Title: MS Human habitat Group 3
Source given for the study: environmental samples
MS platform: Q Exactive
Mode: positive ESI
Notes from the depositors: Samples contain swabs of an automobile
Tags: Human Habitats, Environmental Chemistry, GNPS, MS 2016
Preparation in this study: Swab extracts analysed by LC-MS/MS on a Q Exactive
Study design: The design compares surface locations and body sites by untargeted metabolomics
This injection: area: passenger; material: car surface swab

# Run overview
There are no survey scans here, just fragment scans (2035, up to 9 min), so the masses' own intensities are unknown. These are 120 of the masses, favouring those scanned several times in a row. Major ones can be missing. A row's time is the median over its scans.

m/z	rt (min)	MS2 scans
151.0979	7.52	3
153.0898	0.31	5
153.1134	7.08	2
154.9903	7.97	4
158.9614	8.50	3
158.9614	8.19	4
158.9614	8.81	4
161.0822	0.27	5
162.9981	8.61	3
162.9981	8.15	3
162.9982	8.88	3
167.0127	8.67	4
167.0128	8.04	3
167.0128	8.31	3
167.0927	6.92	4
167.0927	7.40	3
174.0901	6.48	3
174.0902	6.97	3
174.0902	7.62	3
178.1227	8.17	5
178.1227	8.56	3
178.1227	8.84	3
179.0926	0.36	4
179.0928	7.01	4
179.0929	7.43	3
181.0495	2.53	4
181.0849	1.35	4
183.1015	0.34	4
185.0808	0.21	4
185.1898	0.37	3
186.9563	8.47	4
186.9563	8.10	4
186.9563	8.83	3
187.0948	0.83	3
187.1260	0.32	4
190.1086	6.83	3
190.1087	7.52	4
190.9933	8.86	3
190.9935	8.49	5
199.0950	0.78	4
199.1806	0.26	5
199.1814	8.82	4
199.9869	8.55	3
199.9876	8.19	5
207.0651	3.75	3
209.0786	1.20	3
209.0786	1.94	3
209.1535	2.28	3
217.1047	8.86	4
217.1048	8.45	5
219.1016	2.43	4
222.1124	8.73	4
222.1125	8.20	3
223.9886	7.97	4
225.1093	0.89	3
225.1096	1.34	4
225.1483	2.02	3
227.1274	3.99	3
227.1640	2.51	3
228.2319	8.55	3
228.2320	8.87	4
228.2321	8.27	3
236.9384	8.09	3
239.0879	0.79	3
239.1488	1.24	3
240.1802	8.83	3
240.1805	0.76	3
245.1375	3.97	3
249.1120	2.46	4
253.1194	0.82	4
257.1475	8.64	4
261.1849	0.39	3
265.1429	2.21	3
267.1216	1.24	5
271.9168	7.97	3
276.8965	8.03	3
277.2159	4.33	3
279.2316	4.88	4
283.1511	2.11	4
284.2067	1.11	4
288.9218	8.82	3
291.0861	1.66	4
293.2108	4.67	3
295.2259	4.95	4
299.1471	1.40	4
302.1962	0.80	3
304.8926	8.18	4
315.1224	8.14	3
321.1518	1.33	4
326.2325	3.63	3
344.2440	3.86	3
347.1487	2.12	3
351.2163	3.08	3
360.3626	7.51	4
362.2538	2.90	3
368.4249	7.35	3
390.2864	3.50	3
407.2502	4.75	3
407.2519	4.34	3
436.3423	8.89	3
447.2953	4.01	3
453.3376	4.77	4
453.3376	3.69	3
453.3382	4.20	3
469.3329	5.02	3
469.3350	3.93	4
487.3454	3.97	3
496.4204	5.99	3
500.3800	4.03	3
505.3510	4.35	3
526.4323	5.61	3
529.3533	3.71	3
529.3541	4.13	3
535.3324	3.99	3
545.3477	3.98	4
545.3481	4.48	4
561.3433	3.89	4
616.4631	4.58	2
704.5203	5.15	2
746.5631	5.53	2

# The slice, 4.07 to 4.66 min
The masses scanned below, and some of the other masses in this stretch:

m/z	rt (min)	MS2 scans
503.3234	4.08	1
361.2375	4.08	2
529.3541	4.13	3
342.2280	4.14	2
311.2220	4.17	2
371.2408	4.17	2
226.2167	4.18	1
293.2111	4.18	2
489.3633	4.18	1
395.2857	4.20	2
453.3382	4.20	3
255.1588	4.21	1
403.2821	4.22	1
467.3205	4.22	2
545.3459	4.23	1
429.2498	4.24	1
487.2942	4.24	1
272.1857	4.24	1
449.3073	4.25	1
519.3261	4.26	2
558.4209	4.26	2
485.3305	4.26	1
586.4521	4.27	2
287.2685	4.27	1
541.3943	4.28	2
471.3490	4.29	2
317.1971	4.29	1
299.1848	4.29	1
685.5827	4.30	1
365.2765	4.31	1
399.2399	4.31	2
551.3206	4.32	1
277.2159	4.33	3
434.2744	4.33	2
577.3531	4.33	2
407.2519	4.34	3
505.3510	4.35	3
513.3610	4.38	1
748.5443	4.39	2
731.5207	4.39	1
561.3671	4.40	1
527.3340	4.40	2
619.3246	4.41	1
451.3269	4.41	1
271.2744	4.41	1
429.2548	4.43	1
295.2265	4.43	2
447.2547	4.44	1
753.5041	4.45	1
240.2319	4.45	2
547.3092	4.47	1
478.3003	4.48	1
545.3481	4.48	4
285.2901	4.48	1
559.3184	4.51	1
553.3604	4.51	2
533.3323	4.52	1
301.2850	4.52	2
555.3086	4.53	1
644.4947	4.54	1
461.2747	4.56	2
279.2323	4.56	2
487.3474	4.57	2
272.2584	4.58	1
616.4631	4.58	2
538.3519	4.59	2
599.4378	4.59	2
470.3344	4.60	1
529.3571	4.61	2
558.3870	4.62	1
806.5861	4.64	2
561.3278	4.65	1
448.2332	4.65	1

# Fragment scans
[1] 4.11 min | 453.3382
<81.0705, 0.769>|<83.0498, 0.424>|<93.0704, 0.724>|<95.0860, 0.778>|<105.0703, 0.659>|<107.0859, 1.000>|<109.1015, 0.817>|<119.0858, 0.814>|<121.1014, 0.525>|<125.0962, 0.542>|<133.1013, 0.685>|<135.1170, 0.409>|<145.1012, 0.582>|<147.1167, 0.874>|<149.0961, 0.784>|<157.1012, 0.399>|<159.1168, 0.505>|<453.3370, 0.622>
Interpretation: Composition C30H45O3+; not identified further. Estimated probability 0.99. Likely class: Prenol lipids.
Peak formulas, by exact mass: 453.3370 precursor; 159.1168 C12H15+; 157.1012 C12H13+; 149.0961 C10H13O+; 147.1167 C11H15+; 145.1012 C11H13+; 135.1170 C10H15+; 125.0962 C8H13O+; 121.1014 C9H13+; 119.0858 C9H11+; 109.1015 C8H13+; 107.0859 C8H11+; 105.0703 C8H9+; 95.0860 C7H11+; 93.0704 C7H9+; 83.0498 C5H7O+; 81.0705 C6H9+

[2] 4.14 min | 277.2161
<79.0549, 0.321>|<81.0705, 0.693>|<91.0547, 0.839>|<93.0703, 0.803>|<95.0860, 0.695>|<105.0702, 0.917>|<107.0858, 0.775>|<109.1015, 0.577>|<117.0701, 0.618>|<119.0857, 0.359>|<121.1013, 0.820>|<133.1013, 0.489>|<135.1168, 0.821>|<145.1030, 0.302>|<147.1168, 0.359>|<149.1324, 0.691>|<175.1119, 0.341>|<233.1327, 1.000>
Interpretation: Low-mass fragments fit 149.1324 C11H17+, 147.1168 C11H15+, 135.1168 C10H15+, 121.1013 C9H13+, 119.0857 C9H11+, 117.0701 C9H9+, 109.1015 C8H13+, 107.0858 C8H11+, 105.0702 C8H9+, 95.0860 C7H11+, 93.0703 C7H9+, 91.0547 C7H7+, 81.0705 C6H9+, 79.0549 C6H7+. Possible markers: 91.0547 (benzyl or tropylium).

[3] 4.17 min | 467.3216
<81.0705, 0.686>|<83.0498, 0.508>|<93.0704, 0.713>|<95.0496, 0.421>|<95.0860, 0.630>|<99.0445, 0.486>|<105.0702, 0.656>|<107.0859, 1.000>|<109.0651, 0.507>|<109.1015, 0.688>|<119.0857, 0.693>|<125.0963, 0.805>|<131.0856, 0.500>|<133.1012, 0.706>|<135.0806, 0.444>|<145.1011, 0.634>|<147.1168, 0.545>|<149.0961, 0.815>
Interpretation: Tentative formulas, best first: C23H47O9+ 0.83. Top candidate: [M+H]+ of C23H46O9. Assuming C23H47O9+: fragment formulas: 149.0961 C10H13O+, 147.1168 C11H15+, 145.1011 C11H13+, 135.0806 C9H11O+, 131.0856 C10H11+, 125.0963 C8H13O+, 119.0857 C9H11+, 109.1015 C8H13+, 109.0651 C7H9O+, 107.0859 C8H11+, 105.0702 C8H9+, 99.0445 C5H7O2+, 95.0860 C7H11+, 95.0496 C6H7O+, 93.0704 C7H9+, 83.0498 C5H7O+, 81.0705 C6H9+.

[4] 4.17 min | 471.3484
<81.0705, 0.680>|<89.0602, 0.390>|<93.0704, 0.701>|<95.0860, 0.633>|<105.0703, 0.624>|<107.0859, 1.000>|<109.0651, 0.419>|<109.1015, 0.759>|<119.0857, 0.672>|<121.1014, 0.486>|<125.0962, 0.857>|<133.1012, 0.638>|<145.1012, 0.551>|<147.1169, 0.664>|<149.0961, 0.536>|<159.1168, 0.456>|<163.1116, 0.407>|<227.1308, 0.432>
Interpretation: Composition C30H47O4+; not identified further. Estimated probability 0.99.
Peak formulas, by exact mass: 163.1116 C11H15O+; 159.1168 C12H15+; 149.0961 C10H13O+; 147.1169 C11H15+; 145.1012 C11H13+; 125.0962 C8H13O+; 121.1014 C9H13+; 119.0857 C9H11+; 109.1015 C8H13+; 109.0651 C7H9O+; 107.0859 C8H11+; 105.0703 C8H9+; 95.0860 C7H11+; 93.0704 C7H9+; 81.0705 C6H9+

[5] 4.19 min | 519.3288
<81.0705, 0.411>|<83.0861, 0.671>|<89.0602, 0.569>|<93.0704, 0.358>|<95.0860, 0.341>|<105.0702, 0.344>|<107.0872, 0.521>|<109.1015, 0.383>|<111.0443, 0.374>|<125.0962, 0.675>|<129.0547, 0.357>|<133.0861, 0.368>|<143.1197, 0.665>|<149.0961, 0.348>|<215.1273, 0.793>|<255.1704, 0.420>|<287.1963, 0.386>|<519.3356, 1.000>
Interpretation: Best ion formula, uncertain: C30H47O7+. Estimated probability 0.86.
Peak formulas, by exact mass: 519.3356 precursor; 215.1273 C11H19O4+; 149.0961 C10H13O+; 129.0547 C6H9O3+; 125.0962 C8H13O+; 111.0443 C6H7O2+; 109.1015 C8H13+; 105.0702 C8H9+; 95.0860 C7H11+; 93.0704 C7H9+; 83.0861 C6H11+; 81.0705 C6H9+

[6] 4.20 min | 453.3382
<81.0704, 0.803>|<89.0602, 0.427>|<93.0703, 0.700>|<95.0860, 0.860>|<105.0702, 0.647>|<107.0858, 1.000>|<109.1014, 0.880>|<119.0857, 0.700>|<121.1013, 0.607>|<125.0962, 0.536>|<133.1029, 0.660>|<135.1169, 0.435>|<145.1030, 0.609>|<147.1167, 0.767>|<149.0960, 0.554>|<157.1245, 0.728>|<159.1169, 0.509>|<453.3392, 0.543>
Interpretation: Composition C30H45O3+; not identified further. Estimated probability 1.00.
Peak formulas, by exact mass: 453.3392 precursor; 159.1169 C12H15+; 149.0960 C10H13O+; 147.1167 C11H15+; 135.1169 C10H15+; 125.0962 C8H13O+; 121.1013 C9H13+; 119.0857 C9H11+; 109.1014 C8H13+; 107.0858 C8H11+; 105.0702 C8H9+; 95.0860 C7H11+; 93.0703 C7H9+; 81.0704 C6H9+

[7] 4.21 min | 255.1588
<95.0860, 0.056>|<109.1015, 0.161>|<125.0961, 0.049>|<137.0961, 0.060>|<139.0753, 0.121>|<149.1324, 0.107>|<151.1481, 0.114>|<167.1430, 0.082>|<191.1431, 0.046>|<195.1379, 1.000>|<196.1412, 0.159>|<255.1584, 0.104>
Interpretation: Composition C14H23O4+; not identified further. Estimated probability 0.99.
Peak formulas, by exact mass: 255.1584 precursor; 195.1379 C12H19O2+ (C2H4O2 lost); 191.1431 C13H19O+ (CH2O2 + H2O lost); 167.1430 C11H19O+ (C3H4O3 lost); 151.1481 C11H19+; 149.1324 C11H17+; 139.0753 C8H11O2+; 137.0961 C9H13O+; 125.0961 C8H13O+; 109.1015 C8H13+; 95.0860 C7H11+

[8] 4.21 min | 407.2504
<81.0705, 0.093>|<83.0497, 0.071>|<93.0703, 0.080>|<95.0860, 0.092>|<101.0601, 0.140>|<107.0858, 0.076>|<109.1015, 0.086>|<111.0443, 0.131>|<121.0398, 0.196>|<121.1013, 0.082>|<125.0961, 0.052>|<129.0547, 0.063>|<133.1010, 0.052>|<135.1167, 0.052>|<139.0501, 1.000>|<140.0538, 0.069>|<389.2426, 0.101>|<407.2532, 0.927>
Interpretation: Low-mass fragments fit 139.0501 C6H7N2O2+, 135.1167 C10H15+, 129.0547 C6H9O3+, 125.0961 C8H13O+, 121.1013 C9H13+, 111.0443 C6H7O2+, 109.1015 C8H13+, 107.0858 C8H11+, 101.0601 C5H9O2+, 95.0860 C7H11+, 93.0703 C7H9+, 83.0497 C5H7O+, 81.0705 C6H9+.

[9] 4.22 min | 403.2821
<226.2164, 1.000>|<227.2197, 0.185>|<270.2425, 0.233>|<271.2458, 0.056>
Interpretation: Best ion formula, uncertain: C20H39N2O6+. Estimated probability 0.67. Likely class: Carboxylic acids and derivatives.
Peak formulas, by exact mass: 270.2425 C16H32NO2+; 226.2164 C14H28NO+
Possible structures for C20H38N2O6 [M+H]+ (probability): CCCCCCCCCCCC(=O)N(CCO)CCN(CC(=O)O)CC(=O)O 28%; CCCCCCCCCCCC(=O)NCCN(CCOCC(=O)O)CC(=O)O 10%; none of these 62%

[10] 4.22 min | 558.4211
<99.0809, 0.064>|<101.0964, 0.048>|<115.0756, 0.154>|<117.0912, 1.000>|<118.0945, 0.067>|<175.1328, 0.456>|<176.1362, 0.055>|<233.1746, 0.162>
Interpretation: Tentatively PPG (9), CC(O)COC(C)COC(C)COC(C)COC(C)COC(C)COC(C)COC(C)COC(C)CO (C27H56O10, [M+NH4]+). Estimated probability 0.67. Likely class: Organooxygen compounds.
Peak formulas, by exact mass: 233.1746 C12H25O4+; 175.1328 C9H19O3+; 117.0912 C6H13O2+; 115.0756 C6H11O2+; 101.0964 C6H13O+; 99.0809 C6H11O+
Possible structures for C27H56O10 [M+NH4]+ (probability): PPG (9), CC(O)COC(C)COC(C)COC(C)COC(C)COC(C)COC(C)COC(C)COC(C)CO 67%; none of these 33%

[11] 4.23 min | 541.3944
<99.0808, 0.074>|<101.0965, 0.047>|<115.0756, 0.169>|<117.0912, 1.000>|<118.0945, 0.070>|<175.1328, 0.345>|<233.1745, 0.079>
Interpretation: Comes out with scan 10, and together they fit one molecule, C27H56O10, as [M+NH4]+ there and [M+H]+ here. Tentatively PPG (9), CC(O)COC(C)COC(C)COC(C)COC(C)COC(C)COC(C)COC(C)COC(C)CO (C27H56O10, [M+H]+). Estimated probability 0.67. Likely class: Organooxygen compounds.
Peak formulas, by exact mass: 233.1745 C12H25O4+; 175.1328 C9H19O3+; 117.0912 C6H13O2+; 115.0756 C6H11O2+; 101.0965 C6H13O+; 99.0808 C6H11O+
Possible structures for C27H56O10 [M+H]+ (probability): PPG (9), CC(O)COC(C)COC(C)COC(C)COC(C)COC(C)COC(C)COC(C)COC(C)CO 67%; none of these 33%

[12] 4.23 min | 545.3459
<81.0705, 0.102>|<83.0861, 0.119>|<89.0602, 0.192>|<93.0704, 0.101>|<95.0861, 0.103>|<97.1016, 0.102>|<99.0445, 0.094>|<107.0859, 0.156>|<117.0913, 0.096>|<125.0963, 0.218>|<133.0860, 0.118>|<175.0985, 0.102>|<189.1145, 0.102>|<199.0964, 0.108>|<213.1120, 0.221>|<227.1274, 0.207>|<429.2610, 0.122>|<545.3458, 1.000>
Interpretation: Best ion formula, uncertain: C30H50NaO7+. This scan alone may not settle the call. Estimated probability 0.68.
Peak formulas, by exact mass: 545.3458 precursor; 429.2610 C24H38NaO5+; 227.1274 C12H19O4+; 213.1120 C11H17O4+; 199.0964 C10H15O4+; 125.0963 C8H13O+; 117.0913 C6H13O2+; 107.0859 C8H11+; 99.0445 C5H7O2+; 97.1016 C7H13+; 95.0861 C7H11+; 93.0704 C7H9+; 83.0861 C6H11+; 81.0705 C6H9+

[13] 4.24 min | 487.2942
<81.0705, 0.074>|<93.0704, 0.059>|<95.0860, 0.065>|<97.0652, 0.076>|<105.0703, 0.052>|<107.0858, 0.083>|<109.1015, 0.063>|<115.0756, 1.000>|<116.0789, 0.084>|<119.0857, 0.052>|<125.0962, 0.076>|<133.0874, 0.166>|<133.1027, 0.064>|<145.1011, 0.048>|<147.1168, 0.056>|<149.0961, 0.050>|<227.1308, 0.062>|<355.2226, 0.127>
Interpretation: Low-mass fragments fit 147.1168 C11H15+, 125.0962 C8H13O+, 119.0857 C9H11+, 115.0756 C6H11O2+, 109.1015 C8H13+, 107.0858 C8H11+, 105.0703 C8H9+, 97.0652 C6H9O+, 95.0860 C7H11+, 93.0704 C7H9+, 81.0705 C6H9+.

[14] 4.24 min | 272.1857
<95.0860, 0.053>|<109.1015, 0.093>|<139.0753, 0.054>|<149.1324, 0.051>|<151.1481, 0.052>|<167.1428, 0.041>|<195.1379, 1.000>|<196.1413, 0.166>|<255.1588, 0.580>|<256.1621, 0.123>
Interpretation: Composition C14H26NO4+; not identified further. Estimated probability 1.00.
Peak formulas, by exact mass: 255.1588 C14H23O4+ (NH3 lost); 195.1379 C12H19O2+ (C2H7NO2 lost); 167.1428 C11H19O+; 151.1481 C11H19+; 149.1324 C11H17+; 139.0753 C8H11O2+; 109.1015 C8H13+; 95.0860 C7H11+

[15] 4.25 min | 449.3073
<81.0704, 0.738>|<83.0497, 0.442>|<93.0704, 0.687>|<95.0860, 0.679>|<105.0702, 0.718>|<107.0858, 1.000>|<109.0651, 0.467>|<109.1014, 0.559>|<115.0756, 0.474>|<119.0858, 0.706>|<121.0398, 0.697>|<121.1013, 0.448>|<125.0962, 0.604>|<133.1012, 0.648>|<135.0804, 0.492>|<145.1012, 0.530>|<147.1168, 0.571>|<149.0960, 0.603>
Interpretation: Low-mass fragments fit 147.1168 C11H15+, 145.1012 C11H13+, 125.0962 C8H13O+, 121.1013 C9H13+, 119.0858 C9H11+, 115.0756 C6H11O2+, 109.1014 C8H13+, 109.0651 C7H9O+, 107.0858 C8H11+, 105.0702 C8H9+, 95.0860 C7H11+, 93.0704 C7H9+, 83.0497 C5H7O+, 81.0704 C6H9+. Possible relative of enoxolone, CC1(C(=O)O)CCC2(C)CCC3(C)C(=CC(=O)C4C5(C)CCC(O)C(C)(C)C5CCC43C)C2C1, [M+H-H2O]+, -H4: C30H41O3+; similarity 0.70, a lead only.

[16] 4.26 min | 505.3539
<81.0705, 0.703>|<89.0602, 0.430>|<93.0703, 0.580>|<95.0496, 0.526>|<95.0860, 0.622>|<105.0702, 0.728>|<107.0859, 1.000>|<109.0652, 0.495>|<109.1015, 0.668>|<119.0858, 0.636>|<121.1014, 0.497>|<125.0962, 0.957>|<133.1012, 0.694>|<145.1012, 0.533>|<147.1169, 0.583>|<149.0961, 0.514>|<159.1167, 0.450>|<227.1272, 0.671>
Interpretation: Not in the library, but it fragments like Enoxolone (CC1(C(=O)O)CCC2(C)CCC3(C)C(=C2C1)CC(=O)C1C2(C)CCC(O)C(C)(C)C2CCC13C) offset by +34.0055 = +H2O2. So [M+H]+ of C30H48O6. The link is tentative.
Peak formulas, by exact mass: 159.1167 C12H15+; 149.0961 C10H13O+; 147.1169 C11H15+; 145.1012 C11H13+; 121.1014 C9H13+; 119.0858 C9H11+; 109.1015 C8H13+; 109.0652 C7H9O+; 107.0859 C8H11+; 105.0702 C8H9+; 95.0860 C7H11+; 95.0496 C6H7O+; 93.0703 C7H9+; 81.0705 C6H9+

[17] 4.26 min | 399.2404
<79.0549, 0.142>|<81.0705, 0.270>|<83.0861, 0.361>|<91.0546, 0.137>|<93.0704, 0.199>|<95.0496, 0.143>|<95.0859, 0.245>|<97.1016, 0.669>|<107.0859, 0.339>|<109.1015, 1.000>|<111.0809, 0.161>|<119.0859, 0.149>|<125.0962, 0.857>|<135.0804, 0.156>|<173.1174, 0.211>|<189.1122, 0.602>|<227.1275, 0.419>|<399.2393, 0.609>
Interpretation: Low-mass fragments fit 173.1174 C9H17O3+, 125.0962 C8H13O+, 119.0859 C9H11+, 111.0809 C7H11O+, 109.1015 C8H13+, 107.0859 C8H11+, 97.1016 C7H13+, 95.0859 C7H11+, 95.0496 C6H7O+, 93.0704 C7H9+, 91.0546 C7H7+, 83.0861 C6H11+, 81.0705 C6H9+, 79.0549 C6H7+. Tentative formulas, best first: C18H39O7S+ 0.29.

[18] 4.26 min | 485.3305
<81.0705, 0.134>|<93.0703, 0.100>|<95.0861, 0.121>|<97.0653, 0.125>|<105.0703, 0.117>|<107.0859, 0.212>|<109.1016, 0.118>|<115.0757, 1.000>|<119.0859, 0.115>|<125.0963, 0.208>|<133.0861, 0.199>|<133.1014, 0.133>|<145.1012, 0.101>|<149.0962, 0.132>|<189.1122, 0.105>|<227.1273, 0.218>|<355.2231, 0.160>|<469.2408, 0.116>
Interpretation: Low-mass fragments fit 149.0962 C10H13O+, 145.1012 C11H13+, 125.0963 C8H13O+, 119.0859 C9H11+, 115.0757 C6H11O2+, 109.1016 C8H13+, 107.0859 C8H11+, 105.0703 C8H9+, 97.0653 C6H9O+, 95.0861 C7H11+, 93.0703 C7H9+, 81.0705 C6H9+. Tentative formulas, best first: C23H49O10+ 0.20; C27H49O5S+ 0.12.

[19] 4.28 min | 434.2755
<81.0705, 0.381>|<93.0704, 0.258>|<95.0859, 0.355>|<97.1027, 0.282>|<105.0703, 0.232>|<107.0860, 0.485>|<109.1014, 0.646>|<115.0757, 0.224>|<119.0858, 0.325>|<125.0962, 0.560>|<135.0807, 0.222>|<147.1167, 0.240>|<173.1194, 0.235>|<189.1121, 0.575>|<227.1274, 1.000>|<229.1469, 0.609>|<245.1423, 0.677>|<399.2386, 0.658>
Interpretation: Composition C21H40NO8+; not identified further. Estimated probability 0.99.
Peak formulas, by exact mass: 399.2386 C21H35O7+ (H2O + NH3 lost); 229.1469 C15H19NO+•; 227.1274 C12H19O4+; 189.1121 C9H17O4+; 173.1194 C12H15N+•; 147.1167 C11H15+; 135.0807 C9H11O+; 125.0962 C8H13O+; 119.0858 C9H11+; 115.0757 C6H11O2+; 109.1014 C8H13+; 107.0860 C8H11+; 105.0703 C8H9+; 95.0859 C7H11+; 93.0704 C7H9+; 81.0705 C6H9+

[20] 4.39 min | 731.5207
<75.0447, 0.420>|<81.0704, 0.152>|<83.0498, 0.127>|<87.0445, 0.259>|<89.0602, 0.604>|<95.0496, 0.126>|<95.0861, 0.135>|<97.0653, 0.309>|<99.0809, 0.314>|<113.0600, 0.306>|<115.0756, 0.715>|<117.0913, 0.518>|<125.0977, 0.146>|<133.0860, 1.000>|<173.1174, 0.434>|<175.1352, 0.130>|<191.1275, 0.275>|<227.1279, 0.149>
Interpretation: Low-mass fragments fit 117.0913 C6H13O2+, 115.0756 C6H11O2+, 113.0600 C6H9O2+, 99.0809 C6H11O+, 97.0653 C6H9O+, 95.0861 C7H11+, 95.0496 C6H7O+, 89.0602 C4H9O2+, 87.0445 C4H7O2+, 83.0498 C5H7O+, 81.0704 C6H9+, 75.0447 C3H7O2+. Possible markers: 89.0602 (polyethylene glycol unit).

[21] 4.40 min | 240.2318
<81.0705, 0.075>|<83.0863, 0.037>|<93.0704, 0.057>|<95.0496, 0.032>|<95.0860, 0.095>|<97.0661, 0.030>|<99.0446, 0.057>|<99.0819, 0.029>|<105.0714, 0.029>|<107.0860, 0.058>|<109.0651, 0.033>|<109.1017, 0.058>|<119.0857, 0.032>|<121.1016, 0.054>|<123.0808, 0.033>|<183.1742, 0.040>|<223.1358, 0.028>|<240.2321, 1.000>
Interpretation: Composition C15H30NO+; not identified further.

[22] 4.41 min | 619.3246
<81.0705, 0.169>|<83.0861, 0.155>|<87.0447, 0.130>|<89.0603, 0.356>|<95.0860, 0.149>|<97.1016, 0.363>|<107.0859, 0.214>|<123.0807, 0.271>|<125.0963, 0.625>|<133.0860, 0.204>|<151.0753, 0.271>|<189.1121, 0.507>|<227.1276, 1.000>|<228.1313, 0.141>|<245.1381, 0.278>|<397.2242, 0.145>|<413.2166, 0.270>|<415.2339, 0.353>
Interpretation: Low-mass fragments fit 125.0963 C8H13O+, 123.0807 C8H11O+, 107.0859 C8H11+, 97.1016 C7H13+, 95.0860 C7H11+, 89.0603 C4H9O2+, 87.0447 C4H7O2+, 83.0861 C6H11+, 81.0705 C6H9+. Possible markers: 89.0603 (polyethylene glycol unit). Tentative formulas, best first: C37H47O8+ 0.18.

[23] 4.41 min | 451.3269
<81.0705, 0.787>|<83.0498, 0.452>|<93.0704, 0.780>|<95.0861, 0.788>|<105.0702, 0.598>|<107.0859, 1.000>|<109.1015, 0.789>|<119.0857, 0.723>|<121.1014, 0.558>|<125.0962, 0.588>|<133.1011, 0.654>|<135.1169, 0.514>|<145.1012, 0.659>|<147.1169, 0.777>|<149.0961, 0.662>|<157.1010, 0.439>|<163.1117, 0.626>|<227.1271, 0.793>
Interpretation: Low-mass fragments fit 157.1010 C12H13+, 147.1169 C11H15+, 145.1012 C11H13+, 135.1169 C10H15+, 125.0962 C8H13O+, 121.1014 C9H13+, 119.0857 C9H11+, 109.1015 C8H13+, 107.0859 C8H11+, 105.0702 C8H9+, 95.0861 C7H11+, 93.0704 C7H9+, 83.0498 C5H7O+, 81.0705 C6H9+. Tentative formulas, best first: C24H43N4O4+ 0.09.

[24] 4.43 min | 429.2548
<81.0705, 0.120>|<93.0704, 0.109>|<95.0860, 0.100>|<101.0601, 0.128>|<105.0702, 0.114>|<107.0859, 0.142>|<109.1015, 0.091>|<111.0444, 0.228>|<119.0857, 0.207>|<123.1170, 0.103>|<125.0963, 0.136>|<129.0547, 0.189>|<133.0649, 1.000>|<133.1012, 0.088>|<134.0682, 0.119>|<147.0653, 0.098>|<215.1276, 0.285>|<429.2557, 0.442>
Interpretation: Low-mass fragments fit 129.0547 C6H9O3+, 125.0963 C8H13O+, 123.1170 C9H15+, 119.0857 C9H11+, 111.0444 C6H7O2+, 109.1015 C8H13+, 107.0859 C8H11+, 105.0702 C8H9+, 101.0601 C5H9O2+, 95.0860 C7H11+, 93.0704 C7H9+, 81.0705 C6H9+. Tentative formulas, best first: C16H37N4O9+ 0.12.

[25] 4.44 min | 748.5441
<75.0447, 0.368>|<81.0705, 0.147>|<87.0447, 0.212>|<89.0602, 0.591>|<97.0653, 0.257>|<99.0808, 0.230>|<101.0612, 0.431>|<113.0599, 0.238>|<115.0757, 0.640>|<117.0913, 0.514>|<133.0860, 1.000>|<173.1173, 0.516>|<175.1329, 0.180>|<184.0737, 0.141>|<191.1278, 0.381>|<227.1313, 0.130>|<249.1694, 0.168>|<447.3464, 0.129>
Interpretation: Ion C36H78NO14+, likely [M+NH4]+ of C36H74O14; structure open. Estimated probability 0.77.
Peak formulas, by exact mass: 249.1694 C12H25O5+; 227.1313 C15H17NO+•; 191.1278 C9H19O4+; 175.1329 C9H19O3+; 173.1173 C9H17O3+; 117.0913 C6H13O2+; 115.0757 C6H11O2+; 113.0599 C6H9O2+; 99.0808 C6H11O+; 97.0653 C6H9O+; 89.0602 C4H9O2+; 87.0447 C4H7O2+; 81.0705 C6H9+; 75.0447 C3H7O2+

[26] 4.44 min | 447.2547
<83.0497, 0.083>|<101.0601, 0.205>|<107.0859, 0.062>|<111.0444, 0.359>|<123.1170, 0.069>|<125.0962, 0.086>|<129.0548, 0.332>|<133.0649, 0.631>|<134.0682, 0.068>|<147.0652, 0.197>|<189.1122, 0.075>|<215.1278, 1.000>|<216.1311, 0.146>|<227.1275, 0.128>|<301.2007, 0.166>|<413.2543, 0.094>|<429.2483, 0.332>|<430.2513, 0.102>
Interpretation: Low-mass fragments fit 129.0548 C6H9O3+, 125.0962 C8H13O+, 123.1170 C9H15+, 111.0444 C6H7O2+, 107.0859 C8H11+, 101.0601 C5H9O2+, 83.0497 C5H7O+.

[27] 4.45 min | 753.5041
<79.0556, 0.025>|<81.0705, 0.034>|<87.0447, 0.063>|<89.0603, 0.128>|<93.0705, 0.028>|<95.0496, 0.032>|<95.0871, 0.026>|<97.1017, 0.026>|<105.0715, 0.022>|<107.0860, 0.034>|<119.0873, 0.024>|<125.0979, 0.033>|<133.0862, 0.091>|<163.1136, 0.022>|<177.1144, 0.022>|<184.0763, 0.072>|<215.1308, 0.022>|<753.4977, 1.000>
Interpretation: Low-mass fragments fit 107.0860 C8H11+, 97.1017 C7H13+, 95.0496 C6H7O+, 93.0705 C7H9+, 89.0603 C4H9O2+, 87.0447 C4H7O2+, 81.0705 C6H9+. Possible markers: 89.0603 (polyethylene glycol unit).

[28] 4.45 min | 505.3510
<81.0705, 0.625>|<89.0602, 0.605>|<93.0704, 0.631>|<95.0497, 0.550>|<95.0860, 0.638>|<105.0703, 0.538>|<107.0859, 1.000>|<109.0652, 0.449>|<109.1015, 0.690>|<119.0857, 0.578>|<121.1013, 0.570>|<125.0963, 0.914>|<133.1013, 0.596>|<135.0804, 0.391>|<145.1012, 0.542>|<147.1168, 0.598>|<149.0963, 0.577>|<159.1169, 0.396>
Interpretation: Composition C30H49O6+; not identified further. Another ion of the same compound would help confirm this. Estimated probability 0.94.
Peak formulas, by exact mass: 159.1169 C12H15+; 149.0963 C10H13O+; 147.1168 C11H15+; 145.1012 C11H13+; 135.0804 C9H11O+; 125.0963 C8H13O+; 121.1013 C9H13+; 119.0857 C9H11+; 109.1015 C8H13+; 109.0652 C7H9O+; 107.0859 C8H11+; 105.0703 C8H9+; 95.0860 C7H11+; 95.0497 C6H7O+; 93.0704 C7H9+; 81.0705 C6H9+

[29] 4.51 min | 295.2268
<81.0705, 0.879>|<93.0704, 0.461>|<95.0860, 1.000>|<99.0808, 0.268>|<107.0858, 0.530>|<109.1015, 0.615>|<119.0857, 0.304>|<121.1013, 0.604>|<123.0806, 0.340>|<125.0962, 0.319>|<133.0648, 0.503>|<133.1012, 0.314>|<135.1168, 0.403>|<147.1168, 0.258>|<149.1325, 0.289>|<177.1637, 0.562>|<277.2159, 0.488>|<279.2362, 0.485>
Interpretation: Ion C18H31O3+, likely [M+H]+ of C18H30O3; structure open. Estimated probability 0.93.
Peak formulas, by exact mass: 277.2159 C18H29O2+ (H2O lost); 177.1637 C13H21+; 149.1325 C11H17+; 147.1168 C11H15+; 135.1168 C10H15+; 133.0648 C9H9O+; 125.0962 C8H13O+; 123.0806 C8H11O+; 121.1013 C9H13+; 119.0857 C9H11+; 109.1015 C8H13+; 107.0858 C8H11+; 99.0808 C6H11O+; 95.0860 C7H11+; 93.0704 C7H9+; 81.0705 C6H9+

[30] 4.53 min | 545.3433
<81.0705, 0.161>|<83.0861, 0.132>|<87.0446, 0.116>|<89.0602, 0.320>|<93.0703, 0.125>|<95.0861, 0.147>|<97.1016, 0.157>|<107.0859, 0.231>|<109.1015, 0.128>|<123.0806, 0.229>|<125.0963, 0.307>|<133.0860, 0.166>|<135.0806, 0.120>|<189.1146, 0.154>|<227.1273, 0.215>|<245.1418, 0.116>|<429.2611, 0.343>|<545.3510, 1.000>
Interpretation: Low-mass fragments fit 135.0806 C9H11O+, 125.0963 C8H13O+, 123.0806 C8H11O+, 109.1015 C8H13+, 107.0859 C8H11+, 97.1016 C7H13+, 95.0861 C7H11+, 93.0703 C7H9+, 89.0602 C4H9O2+, 87.0446 C4H7O2+, 83.0861 C6H11+, 81.0705 C6H9+. Possible markers: 89.0602 (polyethylene glycol unit). Tentative formulas, best first: C27H49N2O9+ 0.46.

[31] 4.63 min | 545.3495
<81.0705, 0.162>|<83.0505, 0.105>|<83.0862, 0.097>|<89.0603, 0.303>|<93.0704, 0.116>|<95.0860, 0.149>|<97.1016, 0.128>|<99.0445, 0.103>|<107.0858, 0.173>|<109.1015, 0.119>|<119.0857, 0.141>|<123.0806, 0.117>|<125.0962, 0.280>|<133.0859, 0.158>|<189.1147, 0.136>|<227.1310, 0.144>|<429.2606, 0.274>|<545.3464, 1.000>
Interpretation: Low-mass fragments fit 125.0962 C8H13O+, 123.0806 C8H11O+, 119.0857 C9H11+, 109.1015 C8H13+, 107.0858 C8H11+, 99.0445 C5H7O2+, 97.1016 C7H13+, 95.0860 C7H11+, 93.0704 C7H9+, 89.0603 C4H9O2+, 83.0862 C6H11+, 81.0705 C6H9+. Possible markers: 89.0603 (polyethylene glycol unit).

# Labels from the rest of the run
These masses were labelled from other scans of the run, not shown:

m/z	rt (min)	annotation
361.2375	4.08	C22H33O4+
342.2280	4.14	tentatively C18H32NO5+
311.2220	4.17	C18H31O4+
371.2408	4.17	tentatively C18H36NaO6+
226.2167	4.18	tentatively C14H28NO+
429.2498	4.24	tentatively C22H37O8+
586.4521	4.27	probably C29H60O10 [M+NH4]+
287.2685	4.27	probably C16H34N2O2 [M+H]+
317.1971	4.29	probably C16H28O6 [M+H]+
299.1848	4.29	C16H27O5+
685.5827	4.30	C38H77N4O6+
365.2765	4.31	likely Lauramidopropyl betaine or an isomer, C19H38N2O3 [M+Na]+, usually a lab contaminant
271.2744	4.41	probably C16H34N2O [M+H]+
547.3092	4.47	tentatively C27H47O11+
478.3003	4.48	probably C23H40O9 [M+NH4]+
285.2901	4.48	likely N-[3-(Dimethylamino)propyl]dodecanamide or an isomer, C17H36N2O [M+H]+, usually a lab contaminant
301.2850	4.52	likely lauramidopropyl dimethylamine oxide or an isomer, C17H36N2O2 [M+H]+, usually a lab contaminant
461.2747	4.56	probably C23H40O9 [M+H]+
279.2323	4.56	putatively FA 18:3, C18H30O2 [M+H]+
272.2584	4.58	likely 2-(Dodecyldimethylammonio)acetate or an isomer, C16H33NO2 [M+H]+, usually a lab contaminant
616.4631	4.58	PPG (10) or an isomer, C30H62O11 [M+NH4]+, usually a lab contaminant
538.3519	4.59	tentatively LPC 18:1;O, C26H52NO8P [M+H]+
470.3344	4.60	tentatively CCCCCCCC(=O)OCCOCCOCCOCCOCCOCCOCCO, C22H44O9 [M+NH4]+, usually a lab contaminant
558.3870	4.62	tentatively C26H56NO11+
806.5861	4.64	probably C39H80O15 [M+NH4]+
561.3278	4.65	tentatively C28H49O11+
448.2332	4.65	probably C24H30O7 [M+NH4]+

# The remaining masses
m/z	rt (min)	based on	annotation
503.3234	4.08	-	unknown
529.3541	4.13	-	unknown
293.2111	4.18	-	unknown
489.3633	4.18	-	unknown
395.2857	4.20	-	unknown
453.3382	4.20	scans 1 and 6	C30H45O3+
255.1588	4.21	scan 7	C14H23O4+
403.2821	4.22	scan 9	tentatively C20H39N2O6+
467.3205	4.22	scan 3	unknown
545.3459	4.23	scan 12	tentatively C30H50NaO7+
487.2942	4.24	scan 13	unknown
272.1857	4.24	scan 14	C14H26NO4+
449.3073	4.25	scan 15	unknown
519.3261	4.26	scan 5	tentatively C30H47O7+
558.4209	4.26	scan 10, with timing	probably [M+NH4]+ of the molecule that gives 541.3943 (tentatively PPG (9)), usually a lab contaminant
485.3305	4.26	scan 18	unknown
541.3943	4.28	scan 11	tentatively PPG (9), C27H56O10 [M+H]+, usually a lab contaminant
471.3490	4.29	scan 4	C30H47O4+
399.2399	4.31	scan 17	unknown
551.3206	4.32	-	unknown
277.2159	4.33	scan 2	unknown
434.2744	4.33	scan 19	C21H40NO8+
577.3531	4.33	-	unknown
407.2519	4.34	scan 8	unknown
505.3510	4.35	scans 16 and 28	probably C30H48O6 [M+H]+
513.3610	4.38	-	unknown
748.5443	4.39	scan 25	probably C36H74O14 [M+NH4]+
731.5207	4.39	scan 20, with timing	probably [M+H]+ of the molecule that gives 748.5443 (C36H74O14)
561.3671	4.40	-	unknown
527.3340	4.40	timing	probably [M+Na]+ of the molecule that gives 505.3510 (C30H48O6)
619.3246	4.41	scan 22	unknown
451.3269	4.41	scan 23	unknown
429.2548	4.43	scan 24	unknown
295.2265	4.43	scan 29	probably C18H30O3 [M+H]+
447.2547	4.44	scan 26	unknown
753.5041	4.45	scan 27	unknown
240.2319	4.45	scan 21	probably C15H30NO+
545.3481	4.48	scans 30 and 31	unknown
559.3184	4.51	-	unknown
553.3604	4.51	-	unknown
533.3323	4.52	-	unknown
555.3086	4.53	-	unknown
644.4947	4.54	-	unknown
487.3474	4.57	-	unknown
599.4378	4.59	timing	probably [M+H]+ of the molecule that gives 616.4631 (PPG (10) or an isomer), usually a lab contaminant
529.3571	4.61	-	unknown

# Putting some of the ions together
- At 4.28 min, 2 masses probably come from one molecule, tentatively PPG (9) (C27H56O10), usually a lab contaminant: 541.3943 [M+H]+ and 558.4209 [M+NH4]+.
- At 4.35 min, 2 masses probably come from one molecule, C30H48O6: 505.3510 [M+H]+ and 527.3340 [M+Na]+.
- At 4.39 min, 2 masses probably come from one molecule, C36H74O14: 748.5443 [M+NH4]+ and 731.5207 [M+H]+.
- At 4.58 min, 2 masses probably come from one molecule, PPG (10) or an isomer (C30H62O11), usually a lab contaminant: 616.4631 [M+NH4]+ and 599.4378 [M+H]+.